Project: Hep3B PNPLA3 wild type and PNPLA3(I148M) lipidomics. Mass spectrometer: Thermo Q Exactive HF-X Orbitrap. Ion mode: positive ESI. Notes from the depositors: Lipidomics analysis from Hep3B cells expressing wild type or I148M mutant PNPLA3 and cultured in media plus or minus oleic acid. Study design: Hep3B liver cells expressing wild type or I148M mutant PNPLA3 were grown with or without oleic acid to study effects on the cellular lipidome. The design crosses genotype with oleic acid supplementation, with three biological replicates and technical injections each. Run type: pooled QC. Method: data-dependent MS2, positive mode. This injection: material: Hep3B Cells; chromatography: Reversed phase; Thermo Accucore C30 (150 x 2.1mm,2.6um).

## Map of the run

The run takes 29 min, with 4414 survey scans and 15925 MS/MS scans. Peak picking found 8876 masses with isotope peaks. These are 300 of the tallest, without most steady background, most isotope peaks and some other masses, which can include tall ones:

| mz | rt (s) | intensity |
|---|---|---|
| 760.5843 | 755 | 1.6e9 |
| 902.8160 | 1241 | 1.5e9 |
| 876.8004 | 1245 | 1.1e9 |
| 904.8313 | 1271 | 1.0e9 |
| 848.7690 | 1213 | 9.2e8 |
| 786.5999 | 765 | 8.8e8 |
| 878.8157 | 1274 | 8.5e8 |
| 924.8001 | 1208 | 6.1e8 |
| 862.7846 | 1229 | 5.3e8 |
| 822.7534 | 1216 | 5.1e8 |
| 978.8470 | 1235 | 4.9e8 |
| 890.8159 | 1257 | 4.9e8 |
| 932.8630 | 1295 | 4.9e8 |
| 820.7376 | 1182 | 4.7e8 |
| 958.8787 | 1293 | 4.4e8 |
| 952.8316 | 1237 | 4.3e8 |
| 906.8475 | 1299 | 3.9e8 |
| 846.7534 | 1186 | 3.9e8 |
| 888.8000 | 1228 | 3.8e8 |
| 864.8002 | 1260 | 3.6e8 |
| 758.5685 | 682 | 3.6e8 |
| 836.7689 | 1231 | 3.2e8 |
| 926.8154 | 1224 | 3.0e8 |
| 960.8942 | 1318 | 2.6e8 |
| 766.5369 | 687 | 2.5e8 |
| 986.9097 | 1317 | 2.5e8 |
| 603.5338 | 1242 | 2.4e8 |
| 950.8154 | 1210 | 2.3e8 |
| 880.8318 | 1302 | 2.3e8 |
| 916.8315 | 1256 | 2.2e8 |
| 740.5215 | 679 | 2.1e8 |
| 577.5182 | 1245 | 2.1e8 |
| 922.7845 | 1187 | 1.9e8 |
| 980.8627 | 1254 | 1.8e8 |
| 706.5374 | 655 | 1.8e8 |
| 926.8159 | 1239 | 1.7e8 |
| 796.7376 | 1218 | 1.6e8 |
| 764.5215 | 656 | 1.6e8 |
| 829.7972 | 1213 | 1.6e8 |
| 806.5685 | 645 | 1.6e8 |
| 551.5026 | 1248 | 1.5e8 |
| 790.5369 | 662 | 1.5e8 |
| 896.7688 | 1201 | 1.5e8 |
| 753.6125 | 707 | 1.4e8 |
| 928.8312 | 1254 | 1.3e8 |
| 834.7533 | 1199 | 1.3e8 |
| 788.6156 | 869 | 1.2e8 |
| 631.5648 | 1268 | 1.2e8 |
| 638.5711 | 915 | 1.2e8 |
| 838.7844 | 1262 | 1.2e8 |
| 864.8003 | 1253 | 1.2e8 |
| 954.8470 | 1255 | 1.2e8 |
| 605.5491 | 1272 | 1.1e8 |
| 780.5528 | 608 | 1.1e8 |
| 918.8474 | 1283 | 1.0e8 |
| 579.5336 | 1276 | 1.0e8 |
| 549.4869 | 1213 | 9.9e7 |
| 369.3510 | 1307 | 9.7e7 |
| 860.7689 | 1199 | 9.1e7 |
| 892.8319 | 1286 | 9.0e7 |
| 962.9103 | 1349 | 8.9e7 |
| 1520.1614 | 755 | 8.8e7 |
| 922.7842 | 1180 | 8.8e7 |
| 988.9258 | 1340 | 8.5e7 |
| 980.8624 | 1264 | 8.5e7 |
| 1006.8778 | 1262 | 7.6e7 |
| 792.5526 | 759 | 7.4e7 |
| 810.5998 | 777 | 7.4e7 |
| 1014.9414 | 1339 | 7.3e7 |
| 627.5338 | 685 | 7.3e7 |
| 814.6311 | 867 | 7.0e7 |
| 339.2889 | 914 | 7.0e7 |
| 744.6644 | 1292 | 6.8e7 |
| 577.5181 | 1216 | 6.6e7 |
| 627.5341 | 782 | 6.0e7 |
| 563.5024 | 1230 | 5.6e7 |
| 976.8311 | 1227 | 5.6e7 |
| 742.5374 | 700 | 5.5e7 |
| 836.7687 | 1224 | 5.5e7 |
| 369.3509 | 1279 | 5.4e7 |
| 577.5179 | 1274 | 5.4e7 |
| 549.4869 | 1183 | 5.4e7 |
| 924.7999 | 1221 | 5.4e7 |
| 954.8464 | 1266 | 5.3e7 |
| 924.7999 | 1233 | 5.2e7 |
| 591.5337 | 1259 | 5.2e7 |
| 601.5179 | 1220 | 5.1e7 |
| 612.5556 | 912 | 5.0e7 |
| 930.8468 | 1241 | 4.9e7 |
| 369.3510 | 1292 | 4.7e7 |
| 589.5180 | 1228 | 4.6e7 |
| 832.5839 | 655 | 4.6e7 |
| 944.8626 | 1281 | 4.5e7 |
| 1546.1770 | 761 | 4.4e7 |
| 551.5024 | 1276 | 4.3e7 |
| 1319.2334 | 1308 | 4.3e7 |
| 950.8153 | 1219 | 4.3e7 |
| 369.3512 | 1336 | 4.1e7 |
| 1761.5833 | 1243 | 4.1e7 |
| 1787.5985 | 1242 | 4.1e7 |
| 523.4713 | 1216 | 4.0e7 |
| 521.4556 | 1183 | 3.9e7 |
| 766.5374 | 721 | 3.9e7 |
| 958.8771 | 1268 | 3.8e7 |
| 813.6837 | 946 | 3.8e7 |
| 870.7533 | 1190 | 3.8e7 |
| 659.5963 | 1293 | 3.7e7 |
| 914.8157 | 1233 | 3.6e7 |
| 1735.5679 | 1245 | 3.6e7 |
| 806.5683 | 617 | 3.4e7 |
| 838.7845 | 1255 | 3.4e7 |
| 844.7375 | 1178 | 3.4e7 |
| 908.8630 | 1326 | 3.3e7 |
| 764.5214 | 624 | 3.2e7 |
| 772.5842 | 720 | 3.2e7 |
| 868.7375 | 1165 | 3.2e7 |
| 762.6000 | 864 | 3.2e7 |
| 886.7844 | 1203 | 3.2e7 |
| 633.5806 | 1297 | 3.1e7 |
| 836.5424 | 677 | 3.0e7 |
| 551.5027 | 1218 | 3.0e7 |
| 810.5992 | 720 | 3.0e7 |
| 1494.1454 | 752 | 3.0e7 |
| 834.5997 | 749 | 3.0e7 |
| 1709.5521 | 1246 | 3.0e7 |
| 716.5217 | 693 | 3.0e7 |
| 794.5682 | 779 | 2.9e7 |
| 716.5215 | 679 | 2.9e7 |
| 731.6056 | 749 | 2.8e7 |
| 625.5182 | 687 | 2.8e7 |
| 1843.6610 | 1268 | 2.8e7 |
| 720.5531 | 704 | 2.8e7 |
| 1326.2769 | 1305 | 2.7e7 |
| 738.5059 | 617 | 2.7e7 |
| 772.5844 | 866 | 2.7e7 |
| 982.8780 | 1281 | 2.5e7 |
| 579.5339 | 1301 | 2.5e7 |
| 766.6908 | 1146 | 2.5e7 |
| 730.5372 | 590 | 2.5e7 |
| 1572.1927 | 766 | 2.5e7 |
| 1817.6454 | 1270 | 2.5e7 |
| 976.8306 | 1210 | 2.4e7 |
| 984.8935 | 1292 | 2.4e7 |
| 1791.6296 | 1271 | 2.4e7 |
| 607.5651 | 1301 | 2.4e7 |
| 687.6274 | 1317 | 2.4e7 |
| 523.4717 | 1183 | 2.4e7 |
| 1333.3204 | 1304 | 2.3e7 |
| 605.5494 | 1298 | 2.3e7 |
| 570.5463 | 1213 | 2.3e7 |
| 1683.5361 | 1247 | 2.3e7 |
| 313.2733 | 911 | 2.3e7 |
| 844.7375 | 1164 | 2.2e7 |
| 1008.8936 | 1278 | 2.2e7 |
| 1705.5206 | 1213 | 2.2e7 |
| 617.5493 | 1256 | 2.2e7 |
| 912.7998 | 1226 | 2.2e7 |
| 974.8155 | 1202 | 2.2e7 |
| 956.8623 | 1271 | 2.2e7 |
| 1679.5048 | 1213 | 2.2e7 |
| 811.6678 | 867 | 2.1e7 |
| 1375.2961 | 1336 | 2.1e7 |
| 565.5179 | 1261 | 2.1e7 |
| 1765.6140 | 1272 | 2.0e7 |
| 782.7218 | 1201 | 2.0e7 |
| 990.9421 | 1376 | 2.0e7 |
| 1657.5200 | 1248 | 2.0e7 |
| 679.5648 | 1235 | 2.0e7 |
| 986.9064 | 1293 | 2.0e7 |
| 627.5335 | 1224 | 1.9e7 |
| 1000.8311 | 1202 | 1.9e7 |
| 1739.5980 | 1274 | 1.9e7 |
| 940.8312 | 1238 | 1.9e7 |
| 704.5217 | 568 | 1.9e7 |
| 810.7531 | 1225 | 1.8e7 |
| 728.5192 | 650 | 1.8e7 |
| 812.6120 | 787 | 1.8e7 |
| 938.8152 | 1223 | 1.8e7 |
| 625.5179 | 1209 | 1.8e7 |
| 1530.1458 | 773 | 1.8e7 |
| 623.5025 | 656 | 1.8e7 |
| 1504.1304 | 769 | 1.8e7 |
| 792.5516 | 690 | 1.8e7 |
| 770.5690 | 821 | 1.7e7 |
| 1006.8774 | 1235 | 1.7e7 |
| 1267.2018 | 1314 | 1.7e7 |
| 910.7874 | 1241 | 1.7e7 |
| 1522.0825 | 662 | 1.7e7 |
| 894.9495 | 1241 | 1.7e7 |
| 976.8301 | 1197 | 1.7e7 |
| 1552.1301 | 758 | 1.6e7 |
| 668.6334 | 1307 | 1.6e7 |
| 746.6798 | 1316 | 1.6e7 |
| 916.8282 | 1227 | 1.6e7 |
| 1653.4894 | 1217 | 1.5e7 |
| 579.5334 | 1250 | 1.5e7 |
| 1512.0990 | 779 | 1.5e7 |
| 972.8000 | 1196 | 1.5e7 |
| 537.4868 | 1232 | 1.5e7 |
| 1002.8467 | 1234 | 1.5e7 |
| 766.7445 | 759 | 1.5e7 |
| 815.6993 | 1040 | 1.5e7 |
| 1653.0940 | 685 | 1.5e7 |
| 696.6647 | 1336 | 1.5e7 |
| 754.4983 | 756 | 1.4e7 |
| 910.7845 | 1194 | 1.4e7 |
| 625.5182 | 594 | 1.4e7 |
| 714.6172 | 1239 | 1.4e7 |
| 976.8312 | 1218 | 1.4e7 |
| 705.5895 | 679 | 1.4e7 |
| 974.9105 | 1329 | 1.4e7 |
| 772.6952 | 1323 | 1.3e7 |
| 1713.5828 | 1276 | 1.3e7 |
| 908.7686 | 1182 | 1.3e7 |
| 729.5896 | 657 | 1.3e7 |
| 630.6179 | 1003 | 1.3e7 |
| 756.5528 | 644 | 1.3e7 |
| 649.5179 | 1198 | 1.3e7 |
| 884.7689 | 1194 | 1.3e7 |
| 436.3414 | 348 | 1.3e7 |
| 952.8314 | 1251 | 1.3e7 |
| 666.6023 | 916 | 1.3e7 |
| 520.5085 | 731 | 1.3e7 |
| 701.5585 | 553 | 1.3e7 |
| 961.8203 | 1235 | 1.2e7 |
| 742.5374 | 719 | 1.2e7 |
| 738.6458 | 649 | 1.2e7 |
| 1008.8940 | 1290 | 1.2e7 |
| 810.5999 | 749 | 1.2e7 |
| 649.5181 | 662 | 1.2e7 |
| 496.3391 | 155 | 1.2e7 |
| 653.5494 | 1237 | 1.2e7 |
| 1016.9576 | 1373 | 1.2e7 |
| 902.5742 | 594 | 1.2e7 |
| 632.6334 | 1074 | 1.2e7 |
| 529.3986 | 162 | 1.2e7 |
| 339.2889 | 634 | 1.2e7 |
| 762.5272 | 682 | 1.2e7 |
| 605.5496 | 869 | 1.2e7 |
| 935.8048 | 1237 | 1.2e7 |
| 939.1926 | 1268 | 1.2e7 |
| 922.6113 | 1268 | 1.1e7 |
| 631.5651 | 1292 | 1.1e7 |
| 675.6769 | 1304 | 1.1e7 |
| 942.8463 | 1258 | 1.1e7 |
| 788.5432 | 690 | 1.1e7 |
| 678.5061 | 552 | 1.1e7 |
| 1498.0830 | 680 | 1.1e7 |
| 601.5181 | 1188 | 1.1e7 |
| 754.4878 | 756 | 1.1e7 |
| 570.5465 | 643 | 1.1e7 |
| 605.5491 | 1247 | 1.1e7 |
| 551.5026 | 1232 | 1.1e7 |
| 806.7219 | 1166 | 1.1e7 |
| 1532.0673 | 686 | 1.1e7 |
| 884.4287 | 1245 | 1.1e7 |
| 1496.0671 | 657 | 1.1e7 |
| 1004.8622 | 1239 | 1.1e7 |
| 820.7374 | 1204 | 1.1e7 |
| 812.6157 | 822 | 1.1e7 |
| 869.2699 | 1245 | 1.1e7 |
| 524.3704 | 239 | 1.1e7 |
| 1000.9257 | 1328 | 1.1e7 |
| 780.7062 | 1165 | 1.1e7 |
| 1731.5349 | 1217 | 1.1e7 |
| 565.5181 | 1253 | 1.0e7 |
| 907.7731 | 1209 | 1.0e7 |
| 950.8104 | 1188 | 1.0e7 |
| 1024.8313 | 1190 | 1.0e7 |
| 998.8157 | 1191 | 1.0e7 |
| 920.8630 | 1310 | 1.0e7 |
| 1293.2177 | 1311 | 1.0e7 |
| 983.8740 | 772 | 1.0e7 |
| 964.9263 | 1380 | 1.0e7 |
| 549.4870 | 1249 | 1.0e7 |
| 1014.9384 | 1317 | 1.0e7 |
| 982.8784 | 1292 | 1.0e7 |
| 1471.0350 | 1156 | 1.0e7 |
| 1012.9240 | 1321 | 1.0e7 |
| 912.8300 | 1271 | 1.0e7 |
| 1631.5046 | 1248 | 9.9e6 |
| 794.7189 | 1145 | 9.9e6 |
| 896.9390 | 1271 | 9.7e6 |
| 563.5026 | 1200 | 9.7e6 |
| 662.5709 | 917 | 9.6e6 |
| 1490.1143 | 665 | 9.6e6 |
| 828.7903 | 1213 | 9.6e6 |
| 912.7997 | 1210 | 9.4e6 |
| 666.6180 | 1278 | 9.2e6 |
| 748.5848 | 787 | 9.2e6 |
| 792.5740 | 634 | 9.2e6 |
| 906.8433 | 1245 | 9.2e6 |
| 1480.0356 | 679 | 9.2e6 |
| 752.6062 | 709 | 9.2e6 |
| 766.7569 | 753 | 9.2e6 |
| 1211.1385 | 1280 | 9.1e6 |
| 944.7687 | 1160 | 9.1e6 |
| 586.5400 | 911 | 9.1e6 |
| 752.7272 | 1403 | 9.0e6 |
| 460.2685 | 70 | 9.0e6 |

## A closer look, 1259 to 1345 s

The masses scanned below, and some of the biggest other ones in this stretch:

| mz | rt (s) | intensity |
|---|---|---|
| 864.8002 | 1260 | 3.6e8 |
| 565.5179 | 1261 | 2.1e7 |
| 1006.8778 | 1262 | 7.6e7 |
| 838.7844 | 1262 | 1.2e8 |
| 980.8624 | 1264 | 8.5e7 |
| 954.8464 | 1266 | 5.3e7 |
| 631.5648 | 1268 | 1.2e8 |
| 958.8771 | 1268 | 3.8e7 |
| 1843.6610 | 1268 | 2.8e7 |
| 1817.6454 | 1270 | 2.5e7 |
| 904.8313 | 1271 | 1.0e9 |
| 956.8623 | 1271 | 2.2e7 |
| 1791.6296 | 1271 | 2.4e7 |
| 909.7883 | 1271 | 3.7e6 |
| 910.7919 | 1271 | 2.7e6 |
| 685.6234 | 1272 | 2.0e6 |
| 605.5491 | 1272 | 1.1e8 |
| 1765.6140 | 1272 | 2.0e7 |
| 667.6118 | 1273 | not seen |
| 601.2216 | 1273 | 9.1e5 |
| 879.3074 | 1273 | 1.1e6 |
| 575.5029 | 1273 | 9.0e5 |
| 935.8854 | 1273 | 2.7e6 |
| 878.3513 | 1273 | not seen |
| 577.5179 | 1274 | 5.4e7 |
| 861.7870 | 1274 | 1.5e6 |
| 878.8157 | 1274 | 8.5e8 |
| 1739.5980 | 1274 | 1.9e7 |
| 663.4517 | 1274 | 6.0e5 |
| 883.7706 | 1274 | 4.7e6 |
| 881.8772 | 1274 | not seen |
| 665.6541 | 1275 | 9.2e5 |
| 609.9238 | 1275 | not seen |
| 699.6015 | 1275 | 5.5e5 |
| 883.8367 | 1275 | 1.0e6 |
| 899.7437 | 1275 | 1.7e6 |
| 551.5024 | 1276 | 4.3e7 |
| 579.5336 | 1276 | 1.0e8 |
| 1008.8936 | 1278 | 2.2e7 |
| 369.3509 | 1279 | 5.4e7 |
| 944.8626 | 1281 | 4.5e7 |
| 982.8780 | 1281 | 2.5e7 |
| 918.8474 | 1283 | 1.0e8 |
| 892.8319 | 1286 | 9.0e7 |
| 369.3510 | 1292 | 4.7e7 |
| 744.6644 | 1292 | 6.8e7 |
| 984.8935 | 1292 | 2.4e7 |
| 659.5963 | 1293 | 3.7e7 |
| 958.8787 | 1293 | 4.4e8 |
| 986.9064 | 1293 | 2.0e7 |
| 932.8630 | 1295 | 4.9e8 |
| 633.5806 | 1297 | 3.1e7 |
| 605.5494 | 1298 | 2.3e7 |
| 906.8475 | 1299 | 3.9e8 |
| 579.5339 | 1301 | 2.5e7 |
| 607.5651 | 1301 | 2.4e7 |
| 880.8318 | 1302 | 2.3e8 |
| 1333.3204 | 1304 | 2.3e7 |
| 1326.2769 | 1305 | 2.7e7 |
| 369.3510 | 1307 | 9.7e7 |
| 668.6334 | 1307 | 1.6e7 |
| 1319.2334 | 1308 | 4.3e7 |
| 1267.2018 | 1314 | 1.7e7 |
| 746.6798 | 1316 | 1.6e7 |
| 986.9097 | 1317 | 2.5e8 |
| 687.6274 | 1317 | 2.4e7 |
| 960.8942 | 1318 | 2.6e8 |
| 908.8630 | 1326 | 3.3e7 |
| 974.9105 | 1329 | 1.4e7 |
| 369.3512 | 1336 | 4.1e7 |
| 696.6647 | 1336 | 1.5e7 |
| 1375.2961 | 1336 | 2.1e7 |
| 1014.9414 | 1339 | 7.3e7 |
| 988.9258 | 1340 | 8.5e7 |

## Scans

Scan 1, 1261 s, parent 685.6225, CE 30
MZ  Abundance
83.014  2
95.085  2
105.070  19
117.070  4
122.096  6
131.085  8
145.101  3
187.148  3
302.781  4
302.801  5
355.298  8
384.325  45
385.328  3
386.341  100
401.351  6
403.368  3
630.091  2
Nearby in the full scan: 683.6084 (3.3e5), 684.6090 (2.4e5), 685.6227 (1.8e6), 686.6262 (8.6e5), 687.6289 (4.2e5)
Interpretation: Ion formula probably C44H81N2O3+.

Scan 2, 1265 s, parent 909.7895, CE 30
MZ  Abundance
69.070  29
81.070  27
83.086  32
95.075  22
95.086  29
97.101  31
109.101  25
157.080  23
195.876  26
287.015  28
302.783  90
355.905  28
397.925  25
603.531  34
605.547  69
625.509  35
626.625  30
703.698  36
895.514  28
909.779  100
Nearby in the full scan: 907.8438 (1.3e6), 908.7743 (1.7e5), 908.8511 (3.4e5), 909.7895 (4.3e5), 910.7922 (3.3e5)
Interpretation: Ion formula probably C57H106NaO6+. This ion alone may not settle the call.

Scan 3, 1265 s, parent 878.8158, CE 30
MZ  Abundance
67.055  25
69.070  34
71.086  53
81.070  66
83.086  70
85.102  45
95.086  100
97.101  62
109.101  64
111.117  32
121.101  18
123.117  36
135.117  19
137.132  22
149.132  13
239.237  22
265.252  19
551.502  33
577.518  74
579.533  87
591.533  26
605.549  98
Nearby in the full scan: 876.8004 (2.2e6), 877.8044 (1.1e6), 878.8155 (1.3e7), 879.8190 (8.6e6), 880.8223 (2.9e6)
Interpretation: [M+NH4]+ of TG 52:1, C55H104O6 (rule-based lipid annotation).
Peak formulas, by exact mass: 265.252 C18H33O+ | 239.237 C16H31O+ | 149.132 C11H17+ | 137.132 C10H17+ | 135.117 C10H15+ | 123.117 C9H15+ | 121.101 C9H13+ | 111.117 C8H15+ | 109.101 C8H13+ | 97.101 C7H13+ | 95.086 C7H11+ | 85.102 C6H13+ | 83.086 C6H11+ | 81.070 C6H9+ | 71.086 C5H11+ | 69.070 C5H9+ | 67.055 C5H7+

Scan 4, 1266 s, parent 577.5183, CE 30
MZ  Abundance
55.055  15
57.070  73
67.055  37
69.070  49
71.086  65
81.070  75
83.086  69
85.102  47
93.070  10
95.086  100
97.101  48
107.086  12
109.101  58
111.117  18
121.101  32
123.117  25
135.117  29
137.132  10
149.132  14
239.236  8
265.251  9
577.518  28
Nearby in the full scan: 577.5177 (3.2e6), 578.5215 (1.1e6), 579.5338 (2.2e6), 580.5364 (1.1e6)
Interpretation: The ion is C37H69O4+. Estimated probability 1.00.
Peak formulas, by exact mass: 577.518 precursor | 149.132 C11H17+ | 137.132 C10H17+ | 135.117 C10H15+ | 123.117 C9H15+ | 121.101 C9H13+ | 111.117 C8H15+ | 109.101 C8H13+ | 107.086 C8H11+ | 97.101 C7H13+ | 95.086 C7H11+ | 93.070 C7H9+ | 85.102 C6H13+ | 83.086 C6H11+ | 81.070 C6H9+ | 71.086 C5H11+ | 69.070 C5H9+ | 67.055 C5H7+ | 57.070 C4H9+ | 55.055 C4H7+

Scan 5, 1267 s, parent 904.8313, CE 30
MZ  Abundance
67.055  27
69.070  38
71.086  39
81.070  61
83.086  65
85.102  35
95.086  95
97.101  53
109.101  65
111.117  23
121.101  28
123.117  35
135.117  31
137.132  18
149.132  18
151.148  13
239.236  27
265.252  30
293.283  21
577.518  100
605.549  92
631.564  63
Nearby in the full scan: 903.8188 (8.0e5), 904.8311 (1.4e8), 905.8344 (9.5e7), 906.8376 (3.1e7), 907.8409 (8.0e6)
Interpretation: Level 3: TG 54:2 | C57H106O6 | [M+NH4]+.
Peak formulas, by exact mass: 151.148 C11H19+ | 149.132 C11H17+ | 137.132 C10H17+ | 135.117 C10H15+ | 123.117 C9H15+ | 121.101 C9H13+ | 111.117 C8H15+ | 109.101 C8H13+ | 97.101 C7H13+ | 95.086 C7H11+ | 85.102 C6H13+ | 83.086 C6H11+ | 81.070 C6H9+ | 71.086 C5H11+ | 69.070 C5H9+ | 67.055 C5H7+

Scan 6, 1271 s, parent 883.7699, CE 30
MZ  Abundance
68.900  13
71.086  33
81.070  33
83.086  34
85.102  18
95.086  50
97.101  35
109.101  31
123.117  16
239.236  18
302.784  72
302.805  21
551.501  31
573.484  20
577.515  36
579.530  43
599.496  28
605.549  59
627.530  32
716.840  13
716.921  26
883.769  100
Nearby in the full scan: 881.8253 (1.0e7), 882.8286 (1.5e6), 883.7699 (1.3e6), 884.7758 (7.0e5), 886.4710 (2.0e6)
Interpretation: Appears at about the same time as scan 3, and together they fit one molecule, C55H104O6, as [M+NH4]+ there and [M+Na]+ here. Without that clue: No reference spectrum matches. No confident formula.

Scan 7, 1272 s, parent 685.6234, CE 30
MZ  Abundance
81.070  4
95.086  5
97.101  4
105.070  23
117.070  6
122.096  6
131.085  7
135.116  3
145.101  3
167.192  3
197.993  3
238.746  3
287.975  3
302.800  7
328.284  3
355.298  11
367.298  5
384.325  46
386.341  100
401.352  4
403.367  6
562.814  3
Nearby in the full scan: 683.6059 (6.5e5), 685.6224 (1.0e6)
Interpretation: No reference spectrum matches. No confident formula.

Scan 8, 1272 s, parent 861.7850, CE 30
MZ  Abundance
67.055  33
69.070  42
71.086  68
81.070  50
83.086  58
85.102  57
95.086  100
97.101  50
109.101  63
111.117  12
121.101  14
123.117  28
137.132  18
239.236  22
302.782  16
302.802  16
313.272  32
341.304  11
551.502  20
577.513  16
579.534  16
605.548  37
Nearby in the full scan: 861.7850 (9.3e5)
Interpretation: Appears at about the same time as scan 3, and the two masses fit one molecule, C55H104O6, as [M+NH4]+ there and [M+H]+ here. From this scan alone: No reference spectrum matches. No confident formula.

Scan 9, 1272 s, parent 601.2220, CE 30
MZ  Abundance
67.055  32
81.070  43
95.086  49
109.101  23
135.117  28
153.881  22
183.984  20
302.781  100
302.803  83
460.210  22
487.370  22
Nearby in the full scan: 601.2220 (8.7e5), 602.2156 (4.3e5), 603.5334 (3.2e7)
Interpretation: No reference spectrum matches. No confident formula.

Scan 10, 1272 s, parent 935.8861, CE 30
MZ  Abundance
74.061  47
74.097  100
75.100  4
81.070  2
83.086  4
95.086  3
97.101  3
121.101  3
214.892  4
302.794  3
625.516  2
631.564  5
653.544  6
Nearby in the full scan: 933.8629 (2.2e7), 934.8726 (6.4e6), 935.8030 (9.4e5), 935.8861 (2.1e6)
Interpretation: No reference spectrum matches. No confident formula.

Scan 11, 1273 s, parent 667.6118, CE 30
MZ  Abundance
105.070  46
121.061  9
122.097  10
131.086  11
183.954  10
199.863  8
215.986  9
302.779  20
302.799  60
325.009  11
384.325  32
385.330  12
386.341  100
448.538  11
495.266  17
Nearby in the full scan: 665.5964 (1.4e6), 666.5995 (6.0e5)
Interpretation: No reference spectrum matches. No confident formula.

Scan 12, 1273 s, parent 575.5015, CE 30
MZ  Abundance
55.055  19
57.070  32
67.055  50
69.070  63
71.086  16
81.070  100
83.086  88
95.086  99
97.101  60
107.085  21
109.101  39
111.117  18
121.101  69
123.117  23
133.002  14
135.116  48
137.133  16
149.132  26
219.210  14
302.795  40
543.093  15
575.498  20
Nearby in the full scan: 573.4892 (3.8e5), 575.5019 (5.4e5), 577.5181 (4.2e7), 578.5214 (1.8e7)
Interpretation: Likely formula C37H68O5 ([M+H-H2O]+, ion C37H67O4+). Estimated probability 0.90.
Peak formulas, by exact mass: 575.498 precursor | 149.132 C11H17+ | 137.133 C10H17+ | 135.116 C10H15+ | 123.117 C9H15+ | 121.101 C9H13+ | 111.117 C8H15+ | 109.101 C8H13+ | 107.085 C8H11+ | 97.101 C7H13+ | 95.086 C7H11+ | 83.086 C6H11+ | 81.070 C6H9+ | 71.086 C5H11+ | 69.070 C5H9+ | 67.055 C5H7+ | 57.070 C4H9+ | 55.055 C4H7+

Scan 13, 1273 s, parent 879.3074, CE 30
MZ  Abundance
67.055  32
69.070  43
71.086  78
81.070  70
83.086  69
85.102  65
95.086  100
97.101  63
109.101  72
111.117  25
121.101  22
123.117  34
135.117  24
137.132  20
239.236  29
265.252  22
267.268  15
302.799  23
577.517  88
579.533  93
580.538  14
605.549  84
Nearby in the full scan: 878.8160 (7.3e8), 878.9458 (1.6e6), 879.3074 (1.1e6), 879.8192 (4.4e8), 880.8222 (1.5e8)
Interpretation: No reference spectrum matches. No confident formula. The spectrum may be mixed.

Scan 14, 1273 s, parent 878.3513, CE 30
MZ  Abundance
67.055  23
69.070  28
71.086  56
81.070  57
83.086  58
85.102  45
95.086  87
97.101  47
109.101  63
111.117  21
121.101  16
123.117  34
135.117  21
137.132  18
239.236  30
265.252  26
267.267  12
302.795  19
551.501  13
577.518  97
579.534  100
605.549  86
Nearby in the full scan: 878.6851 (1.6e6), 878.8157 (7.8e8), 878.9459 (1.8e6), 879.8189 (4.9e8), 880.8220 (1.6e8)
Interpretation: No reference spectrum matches. No confident formula.

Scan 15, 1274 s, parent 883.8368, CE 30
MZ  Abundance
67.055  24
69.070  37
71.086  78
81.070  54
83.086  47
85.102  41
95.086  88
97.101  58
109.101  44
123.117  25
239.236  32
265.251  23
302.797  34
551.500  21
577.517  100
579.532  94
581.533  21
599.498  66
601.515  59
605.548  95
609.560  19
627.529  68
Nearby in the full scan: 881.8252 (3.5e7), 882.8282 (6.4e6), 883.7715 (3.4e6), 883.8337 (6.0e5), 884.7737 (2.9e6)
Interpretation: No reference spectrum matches. No confident formula. The spectrum may be mixed.

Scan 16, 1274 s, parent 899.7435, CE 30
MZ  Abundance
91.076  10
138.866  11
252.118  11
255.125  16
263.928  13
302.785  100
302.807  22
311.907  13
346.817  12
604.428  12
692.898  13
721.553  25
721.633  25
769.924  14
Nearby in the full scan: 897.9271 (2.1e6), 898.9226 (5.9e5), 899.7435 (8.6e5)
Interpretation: Comes out with scan 3, and the two masses fit one molecule, C55H104O6, as [M+NH4]+ there and [M+K]+ here. The ion is then C55H104KO6+.

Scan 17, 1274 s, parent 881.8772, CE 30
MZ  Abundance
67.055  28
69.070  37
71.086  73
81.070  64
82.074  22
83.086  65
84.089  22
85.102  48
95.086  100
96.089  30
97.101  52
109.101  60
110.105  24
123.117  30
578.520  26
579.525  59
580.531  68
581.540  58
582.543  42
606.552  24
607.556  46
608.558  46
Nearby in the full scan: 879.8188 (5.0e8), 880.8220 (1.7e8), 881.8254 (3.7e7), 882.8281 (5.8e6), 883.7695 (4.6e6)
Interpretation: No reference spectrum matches. No confident formula.

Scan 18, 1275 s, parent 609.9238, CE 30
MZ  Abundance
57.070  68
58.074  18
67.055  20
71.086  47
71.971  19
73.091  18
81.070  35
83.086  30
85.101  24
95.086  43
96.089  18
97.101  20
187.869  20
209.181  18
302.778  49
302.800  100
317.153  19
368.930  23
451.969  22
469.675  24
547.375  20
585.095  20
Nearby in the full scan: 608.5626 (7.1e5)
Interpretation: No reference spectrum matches. No confident formula.

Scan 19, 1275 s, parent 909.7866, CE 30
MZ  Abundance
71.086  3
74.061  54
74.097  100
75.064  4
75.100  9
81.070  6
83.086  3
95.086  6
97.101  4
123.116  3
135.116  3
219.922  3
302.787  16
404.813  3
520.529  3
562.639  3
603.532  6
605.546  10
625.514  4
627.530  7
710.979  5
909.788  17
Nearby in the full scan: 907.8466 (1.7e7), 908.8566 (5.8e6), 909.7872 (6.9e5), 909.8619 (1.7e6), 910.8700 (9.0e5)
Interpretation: Elutes with scan 5, and together they fit one molecule, C57H106O6, as [M+NH4]+ there and [M+Na]+ here. So this ion is probably C57H106NaO6+.

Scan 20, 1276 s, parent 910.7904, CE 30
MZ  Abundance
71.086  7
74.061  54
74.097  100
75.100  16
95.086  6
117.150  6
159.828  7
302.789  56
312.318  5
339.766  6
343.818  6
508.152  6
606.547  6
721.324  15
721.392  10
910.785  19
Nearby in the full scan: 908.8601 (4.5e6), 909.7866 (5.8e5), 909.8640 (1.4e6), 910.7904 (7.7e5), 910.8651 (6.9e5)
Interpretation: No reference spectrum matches. No confident formula.

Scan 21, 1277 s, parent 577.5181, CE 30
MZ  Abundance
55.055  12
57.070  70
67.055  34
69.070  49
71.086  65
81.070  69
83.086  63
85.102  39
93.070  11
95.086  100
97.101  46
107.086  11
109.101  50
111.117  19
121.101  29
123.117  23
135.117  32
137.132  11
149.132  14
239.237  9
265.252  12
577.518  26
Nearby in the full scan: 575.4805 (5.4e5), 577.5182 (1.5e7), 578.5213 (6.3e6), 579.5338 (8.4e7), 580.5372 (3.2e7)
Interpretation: The ion is C37H69O4+. Estimated probability 1.00.
Peak formulas, by exact mass: 577.518 precursor | 239.237 C16H31O+ | 149.132 C11H17+ | 137.132 C10H17+ | 135.117 C10H15+ | 123.117 C9H15+ | 121.101 C9H13+ | 111.117 C8H15+ | 109.101 C8H13+ | 107.086 C8H11+ | 97.101 C7H13+ | 95.086 C7H11+ | 93.070 C7H9+ | 85.102 C6H13+ | 83.086 C6H11+ | 81.070 C6H9+ | 71.086 C5H11+ | 69.070 C5H9+ | 67.055 C5H7+ | 57.070 C4H9+ | 55.055 C4H7+

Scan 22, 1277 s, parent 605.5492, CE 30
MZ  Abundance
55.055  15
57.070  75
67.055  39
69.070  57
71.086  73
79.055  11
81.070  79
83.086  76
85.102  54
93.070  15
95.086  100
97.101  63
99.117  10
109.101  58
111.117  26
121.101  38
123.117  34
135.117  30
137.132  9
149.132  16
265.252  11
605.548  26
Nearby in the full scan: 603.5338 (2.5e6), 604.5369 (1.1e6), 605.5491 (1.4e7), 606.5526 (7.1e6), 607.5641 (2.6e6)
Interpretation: The ion is C39H73O4+. Estimated probability 1.00.
Peak formulas, by exact mass: 605.548 precursor | 149.132 C11H17+ | 137.132 C10H17+ | 135.117 C10H15+ | 123.117 C9H15+ | 121.101 C9H13+ | 111.117 C8H15+ | 109.101 C8H13+ | 99.117 C7H15+ | 97.101 C7H13+ | 95.086 C7H11+ | 93.070 C7H9+ | 85.102 C6H13+ | 83.086 C6H11+ | 81.070 C6H9+ | 79.055 C6H7+ | 71.086 C5H11+ | 69.070 C5H9+ | 67.055 C5H7+ | 57.070 C4H9+ | 55.055 C4H7+

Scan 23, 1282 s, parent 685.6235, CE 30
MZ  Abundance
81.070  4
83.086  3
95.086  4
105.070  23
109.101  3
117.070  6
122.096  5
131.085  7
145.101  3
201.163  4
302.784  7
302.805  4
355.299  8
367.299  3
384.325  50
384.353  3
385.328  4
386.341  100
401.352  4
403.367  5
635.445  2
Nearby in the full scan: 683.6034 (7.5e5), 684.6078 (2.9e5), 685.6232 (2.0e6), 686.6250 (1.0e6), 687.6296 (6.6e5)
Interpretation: Ion formula probably C44H81N2O3+.

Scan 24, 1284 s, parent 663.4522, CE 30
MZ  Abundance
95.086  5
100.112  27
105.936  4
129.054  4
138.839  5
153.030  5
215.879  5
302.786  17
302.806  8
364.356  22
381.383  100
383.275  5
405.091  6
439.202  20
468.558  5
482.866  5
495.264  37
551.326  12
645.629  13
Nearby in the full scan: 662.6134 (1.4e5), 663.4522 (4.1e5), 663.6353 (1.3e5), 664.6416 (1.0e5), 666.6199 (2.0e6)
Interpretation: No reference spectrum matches. No confident formula.

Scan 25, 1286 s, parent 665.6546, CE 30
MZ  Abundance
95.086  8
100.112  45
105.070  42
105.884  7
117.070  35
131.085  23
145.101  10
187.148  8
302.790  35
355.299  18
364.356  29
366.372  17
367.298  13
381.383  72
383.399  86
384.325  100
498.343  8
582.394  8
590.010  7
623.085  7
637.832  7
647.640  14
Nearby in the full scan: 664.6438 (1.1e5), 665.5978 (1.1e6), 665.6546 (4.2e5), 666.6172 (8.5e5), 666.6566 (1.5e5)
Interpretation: Ion formula probably C42H85N2O3+. The spectrum may be mixed.

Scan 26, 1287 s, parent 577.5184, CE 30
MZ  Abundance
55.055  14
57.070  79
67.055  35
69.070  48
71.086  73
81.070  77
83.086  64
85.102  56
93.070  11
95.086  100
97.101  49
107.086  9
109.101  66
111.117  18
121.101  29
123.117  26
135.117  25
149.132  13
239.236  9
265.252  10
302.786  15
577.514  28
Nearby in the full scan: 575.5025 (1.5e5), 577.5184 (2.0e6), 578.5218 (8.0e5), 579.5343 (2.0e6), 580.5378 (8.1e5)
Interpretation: The ion is C37H69O4+. Estimated probability 1.00.
Peak formulas, by exact mass: 577.514 precursor | 265.252 C18H33O+ | 149.132 C11H17+ | 135.117 C10H15+ | 123.117 C9H15+ | 121.101 C9H13+ | 111.117 C8H15+ | 109.101 C8H13+ | 107.086 C8H11+ | 97.101 C7H13+ | 95.086 C7H11+ | 93.070 C7H9+ | 85.102 C6H13+ | 83.086 C6H11+ | 81.070 C6H9+ | 71.086 C5H11+ | 69.070 C5H9+ | 67.055 C5H7+ | 57.070 C4H9+ | 55.055 C4H7+

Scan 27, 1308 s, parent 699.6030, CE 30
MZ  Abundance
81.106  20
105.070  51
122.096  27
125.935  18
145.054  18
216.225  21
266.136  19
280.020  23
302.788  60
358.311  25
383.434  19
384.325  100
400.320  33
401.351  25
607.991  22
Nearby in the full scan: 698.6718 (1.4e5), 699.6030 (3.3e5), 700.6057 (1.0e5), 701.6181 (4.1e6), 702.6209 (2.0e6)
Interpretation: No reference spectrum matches. No confident formula.

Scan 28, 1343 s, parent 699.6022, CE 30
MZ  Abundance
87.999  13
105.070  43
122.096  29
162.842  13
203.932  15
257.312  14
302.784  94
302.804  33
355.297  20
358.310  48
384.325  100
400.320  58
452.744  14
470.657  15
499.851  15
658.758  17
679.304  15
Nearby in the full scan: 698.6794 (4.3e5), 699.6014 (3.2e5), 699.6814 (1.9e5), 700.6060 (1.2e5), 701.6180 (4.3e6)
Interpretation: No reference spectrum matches. No confident formula.

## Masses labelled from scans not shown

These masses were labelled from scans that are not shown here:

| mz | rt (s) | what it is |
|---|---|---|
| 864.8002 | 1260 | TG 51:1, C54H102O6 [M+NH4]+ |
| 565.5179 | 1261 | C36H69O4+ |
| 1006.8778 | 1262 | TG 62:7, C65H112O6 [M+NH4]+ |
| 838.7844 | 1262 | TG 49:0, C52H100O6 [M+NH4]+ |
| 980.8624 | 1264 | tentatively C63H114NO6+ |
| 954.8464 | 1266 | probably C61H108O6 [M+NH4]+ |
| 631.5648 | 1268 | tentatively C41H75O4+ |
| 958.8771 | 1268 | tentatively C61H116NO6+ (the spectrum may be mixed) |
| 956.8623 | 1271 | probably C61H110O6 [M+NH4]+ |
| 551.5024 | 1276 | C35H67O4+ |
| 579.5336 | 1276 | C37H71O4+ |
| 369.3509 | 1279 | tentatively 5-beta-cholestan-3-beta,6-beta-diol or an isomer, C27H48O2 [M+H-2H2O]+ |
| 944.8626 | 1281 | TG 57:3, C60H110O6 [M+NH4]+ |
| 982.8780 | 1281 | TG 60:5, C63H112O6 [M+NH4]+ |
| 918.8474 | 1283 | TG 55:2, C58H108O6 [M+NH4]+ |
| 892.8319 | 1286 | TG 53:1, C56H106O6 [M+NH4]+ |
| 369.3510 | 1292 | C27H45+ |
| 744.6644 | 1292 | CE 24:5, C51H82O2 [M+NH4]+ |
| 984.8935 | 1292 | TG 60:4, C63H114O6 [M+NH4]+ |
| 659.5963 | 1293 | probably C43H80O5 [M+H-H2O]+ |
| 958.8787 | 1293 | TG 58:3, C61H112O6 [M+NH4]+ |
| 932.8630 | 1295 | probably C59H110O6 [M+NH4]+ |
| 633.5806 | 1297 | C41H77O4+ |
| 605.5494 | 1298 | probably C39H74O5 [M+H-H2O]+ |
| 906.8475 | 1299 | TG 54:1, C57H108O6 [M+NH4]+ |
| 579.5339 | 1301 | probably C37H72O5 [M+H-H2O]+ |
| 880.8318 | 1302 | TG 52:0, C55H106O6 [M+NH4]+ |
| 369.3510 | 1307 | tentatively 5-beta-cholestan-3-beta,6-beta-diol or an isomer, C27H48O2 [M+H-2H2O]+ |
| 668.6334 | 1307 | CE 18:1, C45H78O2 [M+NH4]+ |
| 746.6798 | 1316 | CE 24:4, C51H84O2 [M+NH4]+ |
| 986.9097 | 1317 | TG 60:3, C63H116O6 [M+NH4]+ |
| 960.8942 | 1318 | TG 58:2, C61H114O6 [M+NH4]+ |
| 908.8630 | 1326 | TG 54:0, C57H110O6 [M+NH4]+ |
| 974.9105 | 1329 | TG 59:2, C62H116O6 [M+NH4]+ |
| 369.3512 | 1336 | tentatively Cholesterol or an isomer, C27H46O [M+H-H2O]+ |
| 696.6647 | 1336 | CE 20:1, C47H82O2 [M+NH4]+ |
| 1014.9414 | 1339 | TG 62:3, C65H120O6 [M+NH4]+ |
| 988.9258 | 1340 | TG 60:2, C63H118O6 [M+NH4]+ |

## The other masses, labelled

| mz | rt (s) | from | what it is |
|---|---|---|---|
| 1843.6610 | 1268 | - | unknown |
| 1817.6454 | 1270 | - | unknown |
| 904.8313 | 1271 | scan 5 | TG 54:2, C57H106O6 [M+NH4]+ |
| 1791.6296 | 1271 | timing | probably [2M+NH4]+ of the molecule that gives 904.8313 (TG 54:2) |
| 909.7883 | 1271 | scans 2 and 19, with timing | probably [M+Na]+ of the molecule that gives 904.8313 (TG 54:2) |
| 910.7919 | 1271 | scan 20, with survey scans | probably an isotope peak of 909.7883 |
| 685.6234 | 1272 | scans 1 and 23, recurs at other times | tentatively C44H81N2O3+ (perhaps background, or a peak's tail) |
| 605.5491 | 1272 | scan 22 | C39H73O4+ |
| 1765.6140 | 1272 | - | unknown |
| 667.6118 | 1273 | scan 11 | unknown |
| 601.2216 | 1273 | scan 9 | unknown |
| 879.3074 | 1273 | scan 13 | unknown |
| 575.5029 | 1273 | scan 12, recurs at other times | probably C37H68O5 [M+H-H2O]+ (perhaps background, or a peak's tail) |
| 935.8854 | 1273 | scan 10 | unknown |
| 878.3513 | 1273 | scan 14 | unknown |
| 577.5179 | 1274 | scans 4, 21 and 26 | C37H69O4+ |
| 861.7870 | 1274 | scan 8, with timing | probably [M+H]+ of the molecule that gives 878.8157 (TG 52:1) |
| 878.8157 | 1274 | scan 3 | TG 52:1, C55H104O6 [M+NH4]+ |
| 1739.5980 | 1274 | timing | probably [2M+NH4]+ of the molecule that gives 878.8157 (TG 52:1) |
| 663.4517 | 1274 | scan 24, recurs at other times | unknown (perhaps background, or a peak's tail) |
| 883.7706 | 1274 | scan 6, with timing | probably [M+Na]+ of the molecule that gives 878.8157 (TG 52:1) |
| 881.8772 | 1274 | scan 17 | unknown |
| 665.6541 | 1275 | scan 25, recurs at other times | tentatively C42H85N2O3+ (the spectrum may be mixed) (perhaps background, or a peak's tail) |
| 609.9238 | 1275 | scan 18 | unknown |
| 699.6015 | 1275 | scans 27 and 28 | unknown |
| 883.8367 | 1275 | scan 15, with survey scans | probably an isotope peak of 878.8157 |
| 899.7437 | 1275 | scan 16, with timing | probably [M+K]+ of the molecule that gives 878.8157 (TG 52:1) |
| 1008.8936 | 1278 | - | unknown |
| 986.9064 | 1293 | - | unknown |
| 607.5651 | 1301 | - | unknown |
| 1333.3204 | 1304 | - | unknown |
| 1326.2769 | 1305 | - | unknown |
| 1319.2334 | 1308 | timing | probably [2M+NH4]+ of the molecule that gives 668.6334 (CE 18:1) |
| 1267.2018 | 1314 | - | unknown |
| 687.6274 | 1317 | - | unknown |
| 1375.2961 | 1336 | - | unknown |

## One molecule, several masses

- At 1271 s, 3 masses probably come from one molecule, TG 54:2 (C57H106O6): 904.8313 [M+NH4]+, 909.7883 [M+Na]+ and 1791.6296 [2M+NH4]+.
- At 1274 s, 5 masses probably come from one molecule, TG 52:1 (C55H104O6): 878.8157 [M+NH4]+, 861.7870 [M+H]+, 883.7706 [M+Na]+, 899.7437 [M+K]+ and 1739.5980 [2M+NH4]+.
- At 1307 s, 2 masses probably come from one molecule, CE 18:1 (C45H78O2): 668.6334 [M+NH4]+ and 1319.2334 [2M+NH4]+.